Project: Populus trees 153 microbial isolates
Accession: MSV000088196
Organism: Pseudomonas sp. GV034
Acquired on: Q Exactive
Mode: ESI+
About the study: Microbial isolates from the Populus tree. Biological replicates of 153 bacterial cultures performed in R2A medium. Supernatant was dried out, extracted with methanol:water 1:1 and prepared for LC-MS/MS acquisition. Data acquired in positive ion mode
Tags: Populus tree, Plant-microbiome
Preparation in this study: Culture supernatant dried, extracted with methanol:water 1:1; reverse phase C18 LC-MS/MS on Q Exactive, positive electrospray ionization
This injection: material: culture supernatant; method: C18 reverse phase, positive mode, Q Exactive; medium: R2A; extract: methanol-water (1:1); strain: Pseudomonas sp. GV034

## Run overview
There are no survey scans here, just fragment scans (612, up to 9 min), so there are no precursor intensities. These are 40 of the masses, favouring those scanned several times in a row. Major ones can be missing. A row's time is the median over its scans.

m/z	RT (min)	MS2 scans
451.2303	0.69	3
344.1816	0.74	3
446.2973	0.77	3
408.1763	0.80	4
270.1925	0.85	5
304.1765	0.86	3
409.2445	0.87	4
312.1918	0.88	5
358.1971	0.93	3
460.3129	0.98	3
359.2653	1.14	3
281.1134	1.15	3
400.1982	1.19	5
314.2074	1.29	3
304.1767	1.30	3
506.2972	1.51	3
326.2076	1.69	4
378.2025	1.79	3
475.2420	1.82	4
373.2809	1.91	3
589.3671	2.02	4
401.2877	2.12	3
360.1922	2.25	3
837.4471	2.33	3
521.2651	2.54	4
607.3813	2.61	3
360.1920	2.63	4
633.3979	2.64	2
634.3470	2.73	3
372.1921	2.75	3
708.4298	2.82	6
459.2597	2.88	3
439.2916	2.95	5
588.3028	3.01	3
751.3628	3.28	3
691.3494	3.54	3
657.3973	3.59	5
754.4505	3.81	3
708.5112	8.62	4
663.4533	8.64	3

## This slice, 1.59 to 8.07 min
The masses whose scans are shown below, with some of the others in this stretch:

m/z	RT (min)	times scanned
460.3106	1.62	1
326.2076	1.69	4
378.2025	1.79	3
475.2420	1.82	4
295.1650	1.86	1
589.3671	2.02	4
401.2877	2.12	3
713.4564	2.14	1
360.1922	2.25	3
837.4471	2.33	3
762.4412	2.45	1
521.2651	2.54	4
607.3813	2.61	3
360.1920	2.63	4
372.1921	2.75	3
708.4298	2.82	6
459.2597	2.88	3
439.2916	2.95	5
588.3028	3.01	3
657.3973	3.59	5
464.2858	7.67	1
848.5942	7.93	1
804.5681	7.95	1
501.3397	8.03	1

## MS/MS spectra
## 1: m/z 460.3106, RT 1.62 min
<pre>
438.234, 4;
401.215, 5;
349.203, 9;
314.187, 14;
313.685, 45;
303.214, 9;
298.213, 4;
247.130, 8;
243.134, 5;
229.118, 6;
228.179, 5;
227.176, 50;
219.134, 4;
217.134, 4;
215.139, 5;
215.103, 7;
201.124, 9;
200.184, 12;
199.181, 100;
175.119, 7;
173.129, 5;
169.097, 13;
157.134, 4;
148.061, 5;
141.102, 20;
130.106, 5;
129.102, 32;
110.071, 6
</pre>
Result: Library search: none. No formula scored well. Low-mass fragments fit 169.097 C8H13N2O2+, 148.061 C5H10NO4+, 141.102 C7H13N2O+, 110.071 C5H8N3+.

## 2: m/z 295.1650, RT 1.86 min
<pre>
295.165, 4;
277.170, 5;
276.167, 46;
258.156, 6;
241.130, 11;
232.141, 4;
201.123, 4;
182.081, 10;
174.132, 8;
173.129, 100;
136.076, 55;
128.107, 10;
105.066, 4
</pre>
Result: [M+H]+ of C15H22N2O4; probably H-Tyr-Leu-OH, CC(C)CC(NC(=O)C(N)Cc1ccc(O)cc1)C(=O)O or a near isomer.
Peak assignments:
295.165 C15H23N2O4+ (precursor)
182.081 C9H12NO3+
173.129 C8H17N2O2+
136.076 C8H10NO+
128.107 C7H14NO+

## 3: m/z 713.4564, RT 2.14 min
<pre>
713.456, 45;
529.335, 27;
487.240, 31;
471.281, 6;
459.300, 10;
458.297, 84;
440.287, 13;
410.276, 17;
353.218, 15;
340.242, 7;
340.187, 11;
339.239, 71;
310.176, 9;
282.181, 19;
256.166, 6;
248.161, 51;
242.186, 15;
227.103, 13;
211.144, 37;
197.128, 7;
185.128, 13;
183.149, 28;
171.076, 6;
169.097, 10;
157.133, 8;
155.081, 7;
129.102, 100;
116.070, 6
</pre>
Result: Ion formula probably C33H61N8O9+.
Peak assignments:
713.456 C33H61N8O9+ (precursor)
529.335 C24H45N6O7+
487.240 C21H35N4O9+
471.281 C22H39N4O7+
458.297 C21H40N5O6+
310.176 C15H24N3O4+
282.181 C14H24N3O3+
256.166 C12H22N3O3+
248.161 C10H22N3O4+
242.186 C12H24N3O2+
227.103 C10H15N2O4+
211.144 C11H19N2O2+
197.128 C10H17N2O2+
185.128 C9H17N2O2+
183.149 C10H19N2O+
171.076 C7H11N2O3+
169.097 C8H13N2O2+
157.133 C8H17N2O+
155.081 C7H11N2O2+
116.070 C5H10NO2+

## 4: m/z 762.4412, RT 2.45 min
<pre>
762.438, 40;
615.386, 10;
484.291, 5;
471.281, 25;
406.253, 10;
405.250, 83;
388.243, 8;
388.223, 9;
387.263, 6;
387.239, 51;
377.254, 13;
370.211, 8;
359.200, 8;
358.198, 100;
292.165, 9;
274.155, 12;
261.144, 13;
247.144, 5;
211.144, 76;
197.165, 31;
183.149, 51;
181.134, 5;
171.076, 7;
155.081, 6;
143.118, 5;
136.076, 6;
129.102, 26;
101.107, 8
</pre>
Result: Tentatively CC(C)CC(N)C(=O)NC(CCCCN)C(=O)NC(Cc1ccc(O)cc1)C(=O)N1CCCC1C(=O)NC(CC(C)C)C(=O)NC(CCC(=O)O)C(=O)O or a related isomer (C37H59N7O10, [M+H]+). Likely class: Polypeptides.
Peak assignments:
762.438 C37H60N7O10+ (precursor)
471.281 C22H39N4O7+
388.223 C21H30N3O4+
292.165 C15H22N3O3+
274.155 C15H20N3O2+
261.144 C11H21N2O5+
247.144 C14H19N2O2+
211.144 C11H19N2O2+
197.165 C11H21N2O+
183.149 C10H19N2O+
181.134 C10H17N2O+
171.076 C7H11N2O3+
155.081 C7H11N2O2+
143.118 C7H15N2O+
136.076 C8H10NO+
101.107 C5H13N2+

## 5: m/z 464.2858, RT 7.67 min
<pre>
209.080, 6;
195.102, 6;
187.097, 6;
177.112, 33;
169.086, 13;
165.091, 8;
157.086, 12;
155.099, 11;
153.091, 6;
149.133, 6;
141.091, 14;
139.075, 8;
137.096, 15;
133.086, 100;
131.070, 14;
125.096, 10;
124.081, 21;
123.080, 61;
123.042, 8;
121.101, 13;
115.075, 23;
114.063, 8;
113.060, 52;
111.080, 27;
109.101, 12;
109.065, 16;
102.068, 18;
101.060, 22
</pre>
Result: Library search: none. Candidate ion formulas, none certain: C22H42NO9+ 0.72. If right, neutral C22H38O9, [M+NH4]+. Under C22H42NO9+: fragment formulas: 195.102 C11H15O3+, 187.097 C9H15O4+, 177.112 C8H17O4+, 169.086 C9H13O3+, 165.091 C10H13O2+, 157.086 C8H13O3+, 153.091 C9H13O2+, 149.133 C11H17+, 141.091 C8H13O2+, 139.075 C8H11O2+, 137.096 C9H13O+, 133.086 C6H13O3+, 131.070 C6H11O3+, 125.096 C8H13O+, 123.080 C8H11O+, 121.101 C9H13+, 115.075 C6H11O2+, 113.060 C6H9O2+, 111.080 C7H11O+, 109.101 C8H13+, 109.065 C7H9O+, 101.060 C5H9O2+.

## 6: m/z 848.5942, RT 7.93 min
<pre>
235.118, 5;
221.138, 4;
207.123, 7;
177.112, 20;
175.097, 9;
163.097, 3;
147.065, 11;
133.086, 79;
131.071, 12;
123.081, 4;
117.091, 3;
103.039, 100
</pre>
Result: Ion formula probably C41H86NO16+.
Peak assignments:
235.118 C10H19O6+
221.138 C10H21O5+
207.123 C9H19O5+
177.112 C8H17O4+
175.097 C8H15O4+
147.065 C6H11O4+
133.086 C6H13O3+
131.071 C6H11O3+
123.081 C8H11O+
103.039 C4H7O3+
Chance of each structure for C41H82O16 [M+NH4]+:
CCCCCCCCCCCCCOCCOCCOCCOCCOCCOCCOCCOCCOCCOCCOCCOCCOCCOCC(=O)O (in silico) (0.05)
CCCCCCCCCOCCOCCOCCOCCOCCOCCOCCOCCOCCOCCOCCOCCOCCOCC(=O)OC(C)(C)C (in silico) (0.05)
CCCCCCCCCCCCCOC(=O)COCCOCCOCCOCCOCCOCCOCCOCCOCCOCCOCCOCCOCCO (in silico) (0.03)
other (0.87)

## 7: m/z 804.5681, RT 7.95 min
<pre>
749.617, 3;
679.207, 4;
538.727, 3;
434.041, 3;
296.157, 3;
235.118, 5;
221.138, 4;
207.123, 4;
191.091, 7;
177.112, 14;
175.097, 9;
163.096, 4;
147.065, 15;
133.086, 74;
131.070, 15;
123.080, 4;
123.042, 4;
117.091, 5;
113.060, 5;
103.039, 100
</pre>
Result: Likely formula C39H78O15 ([M+NH4]+, ion C39H82NO15+).
Peak assignments:
235.118 C10H19O6+
221.138 C10H21O5+
207.123 C9H19O5+
191.091 C8H15O5+
177.112 C8H17O4+
175.097 C8H15O4+
147.065 C6H11O4+
133.086 C6H13O3+
131.070 C6H11O3+
123.080 C8H11O+
117.091 C6H13O2+
113.060 C6H9O2+
103.039 C4H7O3+
Chance of each structure for C39H78O15 [M+NH4]+:
CCCCCCCCCCCCCOCCOCCOCCOCCOCCOCCOCCOCCOCCOCCOCCOCCOCC(=O)O (0.10)
CCCCCCCCCOCCOCCOCCOCCOCCOCCOCCOCCOCCOCCOCCOCCOCC(=O)OC(C)(C)C (in silico) (0.03)
other (0.87)

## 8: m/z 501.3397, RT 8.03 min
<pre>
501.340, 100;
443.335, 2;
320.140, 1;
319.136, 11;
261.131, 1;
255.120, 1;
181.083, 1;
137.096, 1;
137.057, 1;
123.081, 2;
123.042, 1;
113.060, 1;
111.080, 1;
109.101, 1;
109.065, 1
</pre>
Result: Ion formula probably C25H50NaO8+.
Peak assignments:
501.340 C25H50NaO8+ (precursor)
443.335 C23H48NaO6+ (loss of C2H2O2)
319.136 C12H24NaO8+
261.131 C10H22NaO6+
255.120 C11H20NaO5+
181.083 C8H14NaO3+
137.096 C9H13O+
137.057 C6H10NaO2+
123.081 C8H11O+
123.042 C5H8NaO2+
113.060 C6H9O2+
111.080 C7H11O+
109.101 C8H13+
109.065 C7H9O+
Chance of each structure for C25H50O8 [M+Na]+:
CCCCCCCCCCCCCOCCOCCOCCOCCOCCOCC(=O)O (0.48)
other (0.52)

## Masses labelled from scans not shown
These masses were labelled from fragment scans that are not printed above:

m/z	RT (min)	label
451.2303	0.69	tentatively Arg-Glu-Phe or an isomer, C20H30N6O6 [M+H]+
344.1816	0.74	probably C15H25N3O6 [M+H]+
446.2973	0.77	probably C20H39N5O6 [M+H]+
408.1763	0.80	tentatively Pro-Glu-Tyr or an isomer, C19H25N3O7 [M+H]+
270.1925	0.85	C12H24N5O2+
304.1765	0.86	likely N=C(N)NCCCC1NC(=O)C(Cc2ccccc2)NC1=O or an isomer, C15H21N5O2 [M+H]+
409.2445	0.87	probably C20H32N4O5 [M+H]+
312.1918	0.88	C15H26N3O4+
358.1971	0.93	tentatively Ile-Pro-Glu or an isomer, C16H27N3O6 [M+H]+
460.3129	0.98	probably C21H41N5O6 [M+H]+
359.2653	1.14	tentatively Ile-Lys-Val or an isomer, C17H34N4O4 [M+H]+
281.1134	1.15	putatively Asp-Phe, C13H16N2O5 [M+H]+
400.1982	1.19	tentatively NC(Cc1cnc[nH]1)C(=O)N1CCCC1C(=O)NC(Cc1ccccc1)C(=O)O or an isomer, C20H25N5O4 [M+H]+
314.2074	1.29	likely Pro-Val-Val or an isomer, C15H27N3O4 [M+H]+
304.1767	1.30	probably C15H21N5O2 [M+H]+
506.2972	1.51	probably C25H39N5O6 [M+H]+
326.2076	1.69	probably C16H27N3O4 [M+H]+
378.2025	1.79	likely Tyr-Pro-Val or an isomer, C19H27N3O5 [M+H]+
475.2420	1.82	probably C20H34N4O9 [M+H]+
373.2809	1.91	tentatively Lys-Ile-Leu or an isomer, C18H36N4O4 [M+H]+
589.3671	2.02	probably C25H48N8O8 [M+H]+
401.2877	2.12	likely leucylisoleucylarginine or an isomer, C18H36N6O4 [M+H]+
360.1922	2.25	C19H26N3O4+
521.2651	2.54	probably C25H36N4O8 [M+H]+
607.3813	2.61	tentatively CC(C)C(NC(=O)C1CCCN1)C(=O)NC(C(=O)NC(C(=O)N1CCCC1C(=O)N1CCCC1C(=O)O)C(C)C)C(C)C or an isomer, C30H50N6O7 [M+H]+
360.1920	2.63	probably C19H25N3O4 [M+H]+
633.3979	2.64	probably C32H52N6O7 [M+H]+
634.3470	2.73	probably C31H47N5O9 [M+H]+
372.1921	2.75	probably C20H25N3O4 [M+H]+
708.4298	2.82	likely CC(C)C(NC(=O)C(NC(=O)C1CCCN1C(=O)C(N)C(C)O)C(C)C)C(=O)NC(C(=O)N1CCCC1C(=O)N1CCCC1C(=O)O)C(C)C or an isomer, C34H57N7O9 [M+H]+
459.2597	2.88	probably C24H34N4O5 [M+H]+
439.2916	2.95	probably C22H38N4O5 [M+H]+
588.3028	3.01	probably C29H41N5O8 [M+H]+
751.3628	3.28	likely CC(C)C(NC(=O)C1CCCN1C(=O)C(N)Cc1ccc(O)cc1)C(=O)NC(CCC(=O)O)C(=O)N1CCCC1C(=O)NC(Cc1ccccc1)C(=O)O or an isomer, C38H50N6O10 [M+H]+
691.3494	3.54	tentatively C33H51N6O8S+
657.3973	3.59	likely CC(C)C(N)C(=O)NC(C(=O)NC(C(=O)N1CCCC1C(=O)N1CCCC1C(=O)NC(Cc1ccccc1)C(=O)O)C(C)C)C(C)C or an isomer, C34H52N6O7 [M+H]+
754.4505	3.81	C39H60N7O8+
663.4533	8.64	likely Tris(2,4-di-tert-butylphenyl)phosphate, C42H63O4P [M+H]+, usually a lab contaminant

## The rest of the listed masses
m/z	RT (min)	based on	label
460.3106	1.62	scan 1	unassigned
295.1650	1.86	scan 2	likely H-Tyr-Leu-OH or an isomer, C15H22N2O4 [M+H]+
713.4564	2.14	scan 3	tentatively C33H61N8O9+
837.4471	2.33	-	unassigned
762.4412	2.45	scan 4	tentatively CC(C)CC(N)C(=O)NC(CCCCN)C(=O)NC(Cc1ccc(O)cc1)C(=O)N1CCCC1C(=O)NC(CC(C)C)C(=O)NC(CCC(=O)O)C(=O)O or an isomer, C37H59N7O10 [M+H]+
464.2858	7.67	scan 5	unassigned
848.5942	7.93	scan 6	tentatively C41H86NO16+, in a PEG-type series, so probably a contaminant
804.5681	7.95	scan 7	probably C39H78O15 [M+NH4]+, in a PEG-type series, so probably a contaminant
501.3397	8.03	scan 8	tentatively C25H50NaO8+
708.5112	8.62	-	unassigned